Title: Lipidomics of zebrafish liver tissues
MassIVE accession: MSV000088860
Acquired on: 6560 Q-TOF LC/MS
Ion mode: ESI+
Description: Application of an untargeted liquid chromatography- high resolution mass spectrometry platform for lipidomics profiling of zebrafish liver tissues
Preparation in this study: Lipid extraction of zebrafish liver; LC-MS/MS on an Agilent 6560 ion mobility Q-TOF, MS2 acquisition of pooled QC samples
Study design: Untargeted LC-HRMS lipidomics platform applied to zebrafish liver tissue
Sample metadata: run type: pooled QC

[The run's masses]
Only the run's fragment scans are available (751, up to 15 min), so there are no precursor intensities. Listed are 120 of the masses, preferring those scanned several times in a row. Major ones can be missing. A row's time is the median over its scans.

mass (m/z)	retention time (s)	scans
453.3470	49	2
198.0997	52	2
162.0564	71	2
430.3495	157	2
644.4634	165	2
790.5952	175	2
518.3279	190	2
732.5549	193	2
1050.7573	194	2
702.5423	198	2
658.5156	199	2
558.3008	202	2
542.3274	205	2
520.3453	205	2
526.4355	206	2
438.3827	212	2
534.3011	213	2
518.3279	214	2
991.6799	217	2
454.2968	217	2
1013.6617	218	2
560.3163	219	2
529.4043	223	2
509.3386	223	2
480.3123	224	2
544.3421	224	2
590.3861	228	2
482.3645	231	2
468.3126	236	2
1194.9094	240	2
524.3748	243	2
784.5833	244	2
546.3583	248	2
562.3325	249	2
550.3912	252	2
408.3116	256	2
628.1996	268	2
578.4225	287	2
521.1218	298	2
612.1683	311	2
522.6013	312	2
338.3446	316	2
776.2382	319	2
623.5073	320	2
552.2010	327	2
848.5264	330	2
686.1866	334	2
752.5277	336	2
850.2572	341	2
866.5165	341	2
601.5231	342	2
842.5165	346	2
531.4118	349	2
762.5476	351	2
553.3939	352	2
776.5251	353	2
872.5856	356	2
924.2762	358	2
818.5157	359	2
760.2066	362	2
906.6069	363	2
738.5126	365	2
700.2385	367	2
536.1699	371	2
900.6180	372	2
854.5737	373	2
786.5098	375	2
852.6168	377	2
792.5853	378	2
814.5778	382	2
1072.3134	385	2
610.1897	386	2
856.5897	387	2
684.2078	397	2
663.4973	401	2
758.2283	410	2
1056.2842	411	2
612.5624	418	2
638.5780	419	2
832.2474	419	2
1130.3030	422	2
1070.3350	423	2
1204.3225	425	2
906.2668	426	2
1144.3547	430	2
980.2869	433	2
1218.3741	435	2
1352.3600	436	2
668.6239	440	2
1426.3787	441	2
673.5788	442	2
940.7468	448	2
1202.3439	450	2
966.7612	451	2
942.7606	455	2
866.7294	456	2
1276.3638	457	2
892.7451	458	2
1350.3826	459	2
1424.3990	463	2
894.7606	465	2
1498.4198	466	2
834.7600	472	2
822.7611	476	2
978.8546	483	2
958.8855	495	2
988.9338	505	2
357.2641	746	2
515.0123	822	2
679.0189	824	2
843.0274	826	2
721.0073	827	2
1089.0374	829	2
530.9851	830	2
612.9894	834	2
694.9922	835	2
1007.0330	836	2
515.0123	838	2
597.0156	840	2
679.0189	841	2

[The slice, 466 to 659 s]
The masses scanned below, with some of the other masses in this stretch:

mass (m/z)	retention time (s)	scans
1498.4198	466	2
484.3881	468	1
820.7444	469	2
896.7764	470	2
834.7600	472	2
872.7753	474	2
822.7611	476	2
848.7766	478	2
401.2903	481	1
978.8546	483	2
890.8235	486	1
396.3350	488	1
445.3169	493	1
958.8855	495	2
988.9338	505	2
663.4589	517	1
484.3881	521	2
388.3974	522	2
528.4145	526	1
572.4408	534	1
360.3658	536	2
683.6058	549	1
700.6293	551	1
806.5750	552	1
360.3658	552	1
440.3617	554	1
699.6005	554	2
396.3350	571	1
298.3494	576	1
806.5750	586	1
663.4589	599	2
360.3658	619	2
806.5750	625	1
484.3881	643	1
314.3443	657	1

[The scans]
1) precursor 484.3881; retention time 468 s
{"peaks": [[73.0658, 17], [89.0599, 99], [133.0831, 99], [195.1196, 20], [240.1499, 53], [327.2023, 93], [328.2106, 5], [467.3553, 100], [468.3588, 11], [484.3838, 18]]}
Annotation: Composition C24H54NO8+; not identified further. A better scan would help confirm this.

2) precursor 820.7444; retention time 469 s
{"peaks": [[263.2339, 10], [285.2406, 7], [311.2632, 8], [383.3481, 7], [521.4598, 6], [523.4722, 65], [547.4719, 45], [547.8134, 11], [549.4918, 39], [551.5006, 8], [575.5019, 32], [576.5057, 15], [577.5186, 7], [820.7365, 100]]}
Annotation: Level 3: TG 48:2 | C51H94O6 | [M+NH4]+. Only the total of carbons and double bonds is known.
Assigned peaks:
  523.4722 = C33H63O4+
  547.4719 = C35H63O4+
  575.5019 = C37H67O4+
  577.5186 = C37H69O4+
  820.7365 = C51H98NO6+ precursor

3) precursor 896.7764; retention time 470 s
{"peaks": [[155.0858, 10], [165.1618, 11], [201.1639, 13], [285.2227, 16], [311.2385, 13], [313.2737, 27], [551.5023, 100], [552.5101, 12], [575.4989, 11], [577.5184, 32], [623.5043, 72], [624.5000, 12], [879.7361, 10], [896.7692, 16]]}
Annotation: Lipid: TG 54:6 (C57H98O6, [M+NH4]+). Only the total of carbons and double bonds is known.
Assigned peaks:
  155.0858 = C12H11+
  201.1639 = C15H21+
  313.2737 = C19H37O3+
  551.5023 = C35H67O4+
  577.5184 = C37H69O4+
  623.5043 = C41H67O4+
  896.7692 = C57H102NO6+ precursor

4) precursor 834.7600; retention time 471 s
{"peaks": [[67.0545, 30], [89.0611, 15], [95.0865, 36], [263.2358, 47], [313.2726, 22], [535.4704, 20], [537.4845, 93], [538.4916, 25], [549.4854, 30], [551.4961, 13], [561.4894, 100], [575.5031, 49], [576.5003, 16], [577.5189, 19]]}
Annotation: triacylglycerol; TG 49:2; C52H96O6; [M+NH4]+. Only the total of carbons and double bonds is known.
Assigned peaks:
  67.0545 = C5H7+
  263.2358 = C18H31O+
  313.2726 = C19H37O3+
  535.4704 = C34H63O4+
  549.4854 = C35H65O4+
  575.5031 = C37H67O4+
  577.5189 = C37H69O4+

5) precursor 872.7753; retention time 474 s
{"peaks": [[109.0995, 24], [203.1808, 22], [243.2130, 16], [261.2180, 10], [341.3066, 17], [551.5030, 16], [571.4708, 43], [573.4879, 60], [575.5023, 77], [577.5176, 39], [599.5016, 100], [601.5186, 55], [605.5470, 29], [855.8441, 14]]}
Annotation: Level 3: TG 52:4 | C55H98O6 | [M+NH4]+. Only the total of carbons and double bonds is known.
Assigned peaks:
  341.3066 = C24H39N+•
  551.5030 = C35H67O4+
  571.4708 = C37H63O4+
  573.4879 = C37H65O4+
  575.5023 = C37H67O4+
  577.5176 = C37H69O4+
  599.5016 = C39H67O4+
  601.5186 = C39H69O4+

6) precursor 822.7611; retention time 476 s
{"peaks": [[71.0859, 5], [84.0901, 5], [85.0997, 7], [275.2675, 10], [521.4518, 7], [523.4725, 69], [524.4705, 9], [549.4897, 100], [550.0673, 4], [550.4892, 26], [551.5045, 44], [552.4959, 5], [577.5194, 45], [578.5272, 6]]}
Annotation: Lipid: TG 48:1 (C51H96O6, [M+NH4]+). Sum composition; the individual chains are not resolved.
Assigned peaks:
  71.0859 = C5H11+
  523.4725 = C33H63O4+
  577.5194 = C37H69O4+

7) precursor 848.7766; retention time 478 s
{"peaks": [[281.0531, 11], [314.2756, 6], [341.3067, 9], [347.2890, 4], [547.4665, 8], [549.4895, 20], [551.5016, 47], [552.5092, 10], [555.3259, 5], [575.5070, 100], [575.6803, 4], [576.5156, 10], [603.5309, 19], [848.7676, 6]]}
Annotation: Composition C53H102NO6+; not identified further. A better scan would help confirm this.

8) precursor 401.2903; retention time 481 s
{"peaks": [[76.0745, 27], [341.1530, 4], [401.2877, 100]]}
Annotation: Composition C20H42NaO6+; not identified further. This ion alone may not settle the call.

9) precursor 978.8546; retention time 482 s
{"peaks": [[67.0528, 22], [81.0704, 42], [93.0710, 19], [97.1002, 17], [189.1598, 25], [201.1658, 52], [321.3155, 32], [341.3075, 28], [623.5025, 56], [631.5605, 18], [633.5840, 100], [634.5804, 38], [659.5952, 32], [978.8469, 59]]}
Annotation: Composition C63H112NO6+; not identified further. Confidence 0.95. Class: Glycerolipids.
Assigned peaks:
  81.0704 = C6H9+
  97.1002 = C7H13+
  321.3155 = C22H41O+
  341.3075 = C24H39N+•
  623.5025 = C41H67O4+
  633.5840 = C44H75NO+•
  659.5952 = C43H79O4+
  978.8469 = C63H112NO6+ precursor

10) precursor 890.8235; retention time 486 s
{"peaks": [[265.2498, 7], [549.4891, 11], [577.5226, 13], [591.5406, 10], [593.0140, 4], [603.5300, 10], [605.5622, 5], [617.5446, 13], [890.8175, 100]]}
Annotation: Composition C56H108NO6+; not identified further.

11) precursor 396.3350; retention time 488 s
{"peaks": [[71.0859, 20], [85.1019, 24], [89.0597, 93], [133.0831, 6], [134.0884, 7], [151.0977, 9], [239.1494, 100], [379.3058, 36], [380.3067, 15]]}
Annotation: C20H46NO6+; most likely C20H42O6 as [M+NH4]+. No structure assigned. Confidence 0.94. Class: Organooxygen compounds.
Assigned peaks:
  71.0859 = C5H11+
  85.1019 = C6H13+
  89.0597 = C4H9O2+
  239.1494 = C10H23O6+
  379.3058 = C20H43O6+
Chance of each structure for C20H42O6 [M+NH4]+:
  2-[2-[2-[2-(2-decoxyethoxy)ethoxy]ethoxy]ethoxy]ethanol, CCCCCCCCCCOCCOCCOCCOCCOCCO 0.52
  CCCCC(C)CCCCOCCOCCOCCOCCOCCO 0.06
  CCCCCCC(C)CCOCCOCCOCCOCCOCCO 0.05
  CC(C)CCCCCCCOCCOCCOCCOCCOCCO 0.04
  CCCCCC(C)CCCOCCOCCOCCOCCOCCO 0.04
  something else 0.29

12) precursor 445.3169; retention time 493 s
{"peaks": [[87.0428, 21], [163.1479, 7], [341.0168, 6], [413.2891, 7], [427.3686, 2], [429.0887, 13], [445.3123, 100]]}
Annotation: Ion formula probably C22H46NaO7+. This ion alone may not settle the call.

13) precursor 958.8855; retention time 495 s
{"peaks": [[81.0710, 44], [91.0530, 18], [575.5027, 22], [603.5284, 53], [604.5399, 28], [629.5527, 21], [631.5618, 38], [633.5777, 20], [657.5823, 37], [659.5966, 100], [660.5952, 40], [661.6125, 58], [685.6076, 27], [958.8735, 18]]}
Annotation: Level 3: TG 58:3 | C61H112O6 | [M+NH4]+.
Assigned peaks:
  575.5027 = C37H67O4+
  604.5399 = C39H72O4+•
  657.5823 = C43H77O4+
  659.5966 = C43H79O4+
  661.6125 = C43H81O4+
  958.8735 = C61H116NO6+ precursor

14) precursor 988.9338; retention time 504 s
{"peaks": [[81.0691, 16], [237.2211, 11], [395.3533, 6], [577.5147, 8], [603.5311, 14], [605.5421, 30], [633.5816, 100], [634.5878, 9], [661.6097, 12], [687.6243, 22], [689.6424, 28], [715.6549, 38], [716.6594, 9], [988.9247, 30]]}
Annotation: [M+NH4]+ of TG 60:2, C63H118O6 (rule-based lipid annotation).
Assigned peaks:
  81.0691 = C6H9+
  237.2211 = C16H29O+
  633.5816 = C41H77O4+
  689.6424 = C45H85O4+
  988.9247 = C63H122NO6+ precursor

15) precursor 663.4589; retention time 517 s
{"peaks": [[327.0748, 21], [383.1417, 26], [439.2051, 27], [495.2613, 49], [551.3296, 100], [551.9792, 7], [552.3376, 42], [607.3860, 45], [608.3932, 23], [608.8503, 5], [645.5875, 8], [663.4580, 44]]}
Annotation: Likely Tris(2,4-di-tert-butylphenyl)phosphate, CC(C)(C)c1ccc(OP(=O)(Oc2ccc(C(C)(C)C)cc2C(C)(C)C)Oc2ccc(C(C)(C)C)cc2C(C)(C)C)c(C(C)(C)C)c1 (C42H63O4P, [M+H]+).

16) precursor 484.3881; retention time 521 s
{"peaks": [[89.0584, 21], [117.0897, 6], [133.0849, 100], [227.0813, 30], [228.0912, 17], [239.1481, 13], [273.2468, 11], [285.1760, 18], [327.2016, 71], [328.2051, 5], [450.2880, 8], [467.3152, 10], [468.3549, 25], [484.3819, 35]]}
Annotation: C24H54NO8+; most likely C24H50O8 as [M+NH4]+. No structure assigned. Confidence 0.88. Class: Organooxygen compounds. A better scan would help confirm this.
Assigned peaks:
  133.0849 = C6H13O3+
  239.1481 = C10H23O6+
  327.2016 = C14H31O8+
  484.3819 = C24H54NO8+ precursor
Chance of each structure for C24H50O8 [M+NH4]+:
  CCCCCCCCCCOCCOCCOCCOCCOCCOCCOCCO 0.25
  CCCCCC(CCC)COCCOCCOCCOCCOCCOCCOCCO 0.04
  CCCCCCCCC(C)OCCOCCOCCOCCOCCOCCOCCO (in silico) 0.04
  something else 0.67

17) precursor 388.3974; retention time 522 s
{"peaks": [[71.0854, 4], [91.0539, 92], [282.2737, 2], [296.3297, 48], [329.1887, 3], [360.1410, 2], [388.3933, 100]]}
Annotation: Likely N-Benzyldimethylstearyl ammonium, CCCCCCCCCCCCCCCCCC[N+](C)(C)Cc1ccccc1 or a close isomer (C27H50N, [M]+). Confidence 0.72. Class: Benzene and substituted derivatives.
Assigned peaks:
  71.0854 = C5H11+
  91.0539 = C7H7+
  296.3297 = C20H42N+
  388.3933 = C27H50N+ precursor
Chance of each structure:
  N-Benzyldimethylstearyl ammonium, CCCCCCCCCCCCCCCCCC[N+](C)(C)Cc1ccccc1 as [M]+ 0.14
  N-benzylicosan-1-amine, CCCCCCCCCCCCCCCCCCCCNCc1ccccc1 as [M+H]+ 0.04
  something else 0.82

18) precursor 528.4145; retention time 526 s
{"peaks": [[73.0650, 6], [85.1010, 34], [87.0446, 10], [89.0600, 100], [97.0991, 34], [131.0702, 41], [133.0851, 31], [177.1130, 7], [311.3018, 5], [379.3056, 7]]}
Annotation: [M+NH4]+ of C26H54O9; a weak lead is CCCCCCCCCCOCCOCCOCCOCCOCCOCCOCCOCCO or something close to it. Confidence 0.51. Class: Organooxygen compounds.
Assigned peaks:
  73.0650 = C4H9O+
  85.1010 = C6H13+
  87.0446 = C4H7O2+
  89.0600 = C4H9O2+
  131.0702 = C6H11O3+
  133.0851 = C6H13O3+
  379.3056 = C20H43O6+
Chance of each structure for C26H54O9 [M+NH4]+:
  CCCCCCCCCCOCCOCCOCCOCCOCCOCCOCCOCCO 0.27
  CC(C)CCCCCCCOCCOCCOCCOCCOCCOCCOCCOCCO 0.08
  CCCCCC(CCC)COCCOCCOCCOCCOCCOCCOCCOCCO 0.04
  something else 0.61

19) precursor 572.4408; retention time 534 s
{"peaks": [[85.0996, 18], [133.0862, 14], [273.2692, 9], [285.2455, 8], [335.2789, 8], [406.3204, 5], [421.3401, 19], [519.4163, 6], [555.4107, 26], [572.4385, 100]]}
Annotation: Ion formula probably C28H62NO10+. Confidence 0.59.
Assigned peaks:
  133.0862 = C6H13O3+
  285.2455 = C20H31N+•
  335.2789 = C18H39O5+
  555.4107 = C28H59O10+
  572.4385 = C28H62NO10+ precursor

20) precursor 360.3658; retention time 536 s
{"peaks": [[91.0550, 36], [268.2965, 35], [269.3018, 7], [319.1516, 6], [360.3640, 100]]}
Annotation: Composition C25H46N+; not identified further. A better scan would help confirm this.

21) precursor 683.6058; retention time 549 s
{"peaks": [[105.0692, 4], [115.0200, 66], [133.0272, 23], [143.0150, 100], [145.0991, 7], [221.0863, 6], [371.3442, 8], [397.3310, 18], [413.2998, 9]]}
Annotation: [M+H]+ of C42H82O4S; a weak lead is octadecyl 3-(3-octadecoxy-3-oxopropyl)sulfanylpropanoate, CCCCCCCCCCCCCCCCCCOC(=O)CCSCCC(=O)OCCCCCCCCCCCCCCCCCC or something close to it. A better scan would help confirm this. Confidence 0.57.
Assigned peaks:
  105.0692 = C8H9+
  143.0150 = C6H7O2S+
  397.3310 = C24H45O4+

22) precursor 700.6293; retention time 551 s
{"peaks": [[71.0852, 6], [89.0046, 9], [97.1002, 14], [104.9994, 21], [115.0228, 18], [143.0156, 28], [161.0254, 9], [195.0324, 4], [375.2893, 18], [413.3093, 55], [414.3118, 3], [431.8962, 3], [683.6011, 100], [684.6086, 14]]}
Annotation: Ion formula probably C42H86NO4S+. Confidence 0.53.
Assigned peaks:
  71.0852 = C5H11+
  89.0046 = C3H5OS+
  97.1002 = C7H13+
  104.9994 = C3H5O2S+
  143.0156 = C6H7O2S+
  683.6011 = C42H83O4S+
Chance of each structure for C42H82O4S [M+NH4]+:
  octadecyl 3-(3-octadecoxy-3-oxopropyl)sulfanylpropanoate, CCCCCCCCCCCCCCCCCCOC(=O)CCSCCC(=O)OCCCCCCCCCCCCCCCCCC 0.44
  something else 0.56

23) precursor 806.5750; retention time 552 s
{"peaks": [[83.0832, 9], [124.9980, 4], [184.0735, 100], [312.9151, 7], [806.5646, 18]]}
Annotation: C46H81NO8P+; most likely C46H80NO8P as [M+H]+. No structure assigned. Confidence 0.97. Class: Glycerophospholipids.
Assigned peaks:
  184.0735 = C5H15NO4P+
  806.5646 = C46H81NO8P+ precursor

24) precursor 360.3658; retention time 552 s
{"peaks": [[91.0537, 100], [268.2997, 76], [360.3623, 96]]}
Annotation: [M]+ of C25H46N: Cetalkonium, CCCCCCCCCCCCCCCC[N+](C)(C)Cc1ccccc1, or an isomer much like it. Confidence 0.95. Class: Benzene and substituted derivatives.
Assigned peaks:
  91.0537 = C7H7+
  268.2997 = C18H38N+
  360.3623 = C25H46N+ precursor
Chance of each structure for C25H46N [M]+:
  Cetalkonium, CCCCCCCCCCCCCCCC[N+](C)(C)Cc1ccccc1 0.47
  something else 0.53

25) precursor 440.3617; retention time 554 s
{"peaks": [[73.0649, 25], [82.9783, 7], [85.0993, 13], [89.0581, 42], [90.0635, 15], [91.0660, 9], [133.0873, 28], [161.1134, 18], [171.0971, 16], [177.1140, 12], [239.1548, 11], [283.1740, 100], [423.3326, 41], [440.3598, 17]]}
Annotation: Composition C22H50NO7+; not identified further. A better scan would help confirm this.

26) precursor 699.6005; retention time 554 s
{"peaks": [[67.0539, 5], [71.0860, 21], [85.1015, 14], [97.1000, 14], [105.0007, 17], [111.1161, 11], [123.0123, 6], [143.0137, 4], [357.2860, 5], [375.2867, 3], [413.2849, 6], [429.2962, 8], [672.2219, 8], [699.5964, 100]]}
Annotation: Fragments with one fitting formula: 85.1015 C6H13+, 67.0539 C5H7+. No formula scored well. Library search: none.

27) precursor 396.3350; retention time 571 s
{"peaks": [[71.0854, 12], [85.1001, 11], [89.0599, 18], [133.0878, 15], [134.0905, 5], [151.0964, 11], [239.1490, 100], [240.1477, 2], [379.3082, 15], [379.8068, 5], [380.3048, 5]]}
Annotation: C20H46NO6+; most likely C20H42O6 as [M+NH4]+. No structure assigned. Confidence 0.96. Class: Organooxygen compounds.
Assigned peaks:
  71.0854 = C5H11+
  85.1001 = C6H13+
  89.0599 = C4H9O2+
  151.0964 = C6H15O4+
  239.1490 = C10H23O6+
Chance of each structure for C20H42O6 [M+NH4]+:
  2-[2-[2-[2-(2-decoxyethoxy)ethoxy]ethoxy]ethoxy]ethanol, CCCCCCCCCCOCCOCCOCCOCCOCCO 0.54
  CCCCC(C)CCCCOCCOCCOCCOCCOCCO 0.06
  CCCCCC(CCC)COCCOCCOCCOCCOCCO 0.04
  something else 0.36

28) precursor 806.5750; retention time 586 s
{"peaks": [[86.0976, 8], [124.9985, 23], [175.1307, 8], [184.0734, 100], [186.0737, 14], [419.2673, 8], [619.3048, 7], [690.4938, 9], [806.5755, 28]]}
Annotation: Level 3: PC 38:6 | C46H80NO8P | [M+H]+. Sum composition; the individual chains are not resolved.
Assigned peaks:
  184.0734 = C5H15NO4P+
  806.5755 = C46H81NO8P+ precursor

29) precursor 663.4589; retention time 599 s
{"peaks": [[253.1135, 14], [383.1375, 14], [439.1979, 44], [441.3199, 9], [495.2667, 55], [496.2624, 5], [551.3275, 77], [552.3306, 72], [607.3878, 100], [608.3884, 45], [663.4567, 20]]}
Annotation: [M+H]+, C42H63O4P, CC(C)(C)c1ccc(OP(=O)(Oc2ccc(C(C)(C)C)cc2C(C)(C)C)Oc2ccc(C(C)(C)C)cc2C(C)(C)C)c(C(C)(C)C)c1, Tris(2,4-di-tert-butylphenyl)phosphate [level 2]. (Organic acids and derivatives / Organic phosphoric acids and derivatives).
Assigned peaks:
  495.2667 = C30H40O4P+
  551.3275 = C34H48O4P+
  663.4567 = C42H64O4P+ precursor

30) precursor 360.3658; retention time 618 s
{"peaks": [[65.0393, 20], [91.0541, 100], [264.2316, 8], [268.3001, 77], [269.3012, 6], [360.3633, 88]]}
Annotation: Composition C25H46N+; not identified further. Confidence 1.00. Class: Benzene and substituted derivatives.
Assigned peaks:
  65.0393 = C5H5+
  91.0541 = C7H7+
  268.3001 = C18H38N+
  360.3633 = C25H46N+ precursor

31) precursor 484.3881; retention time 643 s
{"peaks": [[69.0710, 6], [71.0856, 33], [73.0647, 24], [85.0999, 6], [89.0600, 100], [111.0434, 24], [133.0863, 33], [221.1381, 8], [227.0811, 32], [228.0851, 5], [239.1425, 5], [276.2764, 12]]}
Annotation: C24H54NO8+; most likely C24H50O8 as [M+NH4]+. No structure assigned. Confidence 0.91. Class: Organooxygen compounds.
Assigned peaks:
  71.0856 = C5H11+
  73.0647 = C4H9O+
  89.0600 = C4H9O2+
  111.0434 = C6H7O2+
  133.0863 = C6H13O3+
  221.1381 = C10H21O5+

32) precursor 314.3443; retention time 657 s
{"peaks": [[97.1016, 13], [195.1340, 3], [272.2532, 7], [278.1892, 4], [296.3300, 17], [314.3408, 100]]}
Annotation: Composition C20H44NO+; not identified further. Confidence 0.99.
Assigned peaks:
  97.1016 = C7H13+
  296.3300 = C20H42N+
  314.3408 = C20H44NO+ precursor
Chance of each structure for C20H43NO [M+H]+:
  Paecilaminol, CCC(C)CC(C)CCCCCCCCCCC(O)C(C)N 0.33
  1-aminoicosan-6-ol, CCCCCCCCCCCCCCC(O)CCCCCN 0.05
  3-amino-2-methylnonadecan-4-ol, CCCCCCCCCCCCCCCC(O)C(N)C(C)C 0.05
  20-aminoicosan-1-ol, NCCCCCCCCCCCCCCCCCCCCO 0.03
  something else 0.54

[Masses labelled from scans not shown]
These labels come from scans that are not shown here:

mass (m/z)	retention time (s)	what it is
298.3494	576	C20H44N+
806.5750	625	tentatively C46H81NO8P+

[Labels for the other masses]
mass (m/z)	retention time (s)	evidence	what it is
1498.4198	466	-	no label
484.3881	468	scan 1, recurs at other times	probably C24H54NO8+ (perhaps background, or a peak's tail)
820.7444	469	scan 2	TG 48:2, C51H94O6 [M+NH4]+
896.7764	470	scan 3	TG 54:6, C57H98O6 [M+NH4]+
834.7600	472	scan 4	TG 49:2, C52H96O6 [M+NH4]+
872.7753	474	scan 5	TG 52:4, C55H98O6 [M+NH4]+
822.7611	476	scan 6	TG 48:1, C51H96O6 [M+NH4]+
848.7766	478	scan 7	probably C53H102NO6+
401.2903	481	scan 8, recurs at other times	probably C20H42NaO6+ (perhaps background, or a peak's tail)
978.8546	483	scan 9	C63H112NO6+
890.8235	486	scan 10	probably C56H108NO6+
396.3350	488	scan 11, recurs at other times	probably C20H42O6 [M+NH4]+ (perhaps background, or a peak's tail)
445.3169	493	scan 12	tentatively C22H46NaO7+
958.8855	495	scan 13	TG 58:3, C61H112O6 [M+NH4]+
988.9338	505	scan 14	TG 60:2, C63H118O6 [M+NH4]+
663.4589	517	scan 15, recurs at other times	likely Tris(2,4-di-tert-butylphenyl)phosphate, C42H63O4P [M+H]+, usually a lab contaminant (perhaps background, or a peak's tail)
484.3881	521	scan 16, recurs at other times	probably C24H50O8 [M+NH4]+ (perhaps background, or a peak's tail)
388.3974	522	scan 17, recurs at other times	likely N-Benzyldimethylstearyl ammonium or an isomer, C27H50N [M]+, usually a lab contaminant (perhaps background, or a peak's tail)
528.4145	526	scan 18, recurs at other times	tentatively CCCCCCCCCCOCCOCCOCCOCCOCCOCCOCCOCCO or an isomer, C26H54O9 [M+NH4]+, usually a lab contaminant (perhaps background, or a peak's tail)
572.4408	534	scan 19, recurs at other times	tentatively C28H62NO10+ (perhaps background, or a peak's tail)
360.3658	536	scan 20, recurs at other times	probably C25H46N+ (perhaps background, or a peak's tail)
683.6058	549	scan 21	tentatively octadecyl 3-(3-octadecoxy-3-oxopropyl)sulfanylpropanoate or an isomer, C42H82O4S [M+H]+, usually a lab contaminant
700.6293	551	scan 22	tentatively C42H86NO4S+
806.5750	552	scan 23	probably C46H80NO8P [M+H]+
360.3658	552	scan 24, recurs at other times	Cetalkonium or an isomer, C25H46N [M]+, usually a lab contaminant (perhaps background, or a peak's tail)
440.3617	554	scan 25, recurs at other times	probably C22H50NO7+ (perhaps background, or a peak's tail)
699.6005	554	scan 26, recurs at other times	no label (perhaps background, or a peak's tail)
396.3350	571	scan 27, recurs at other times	probably C20H42O6 [M+NH4]+ (perhaps background, or a peak's tail)
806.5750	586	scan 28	PC 38:6, C46H80NO8P [M+H]+
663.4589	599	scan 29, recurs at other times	putatively Tris(2,4-di-tert-butylphenyl)phosphate, C42H63O4P [M+H]+, usually a lab contaminant (perhaps background, or a peak's tail)
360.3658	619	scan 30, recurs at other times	C25H46N+ (perhaps background, or a peak's tail)
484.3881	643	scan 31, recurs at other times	probably C24H50O8 [M+NH4]+ (perhaps background, or a peak's tail)
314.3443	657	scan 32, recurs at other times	C20H44NO+ (perhaps background, or a peak's tail)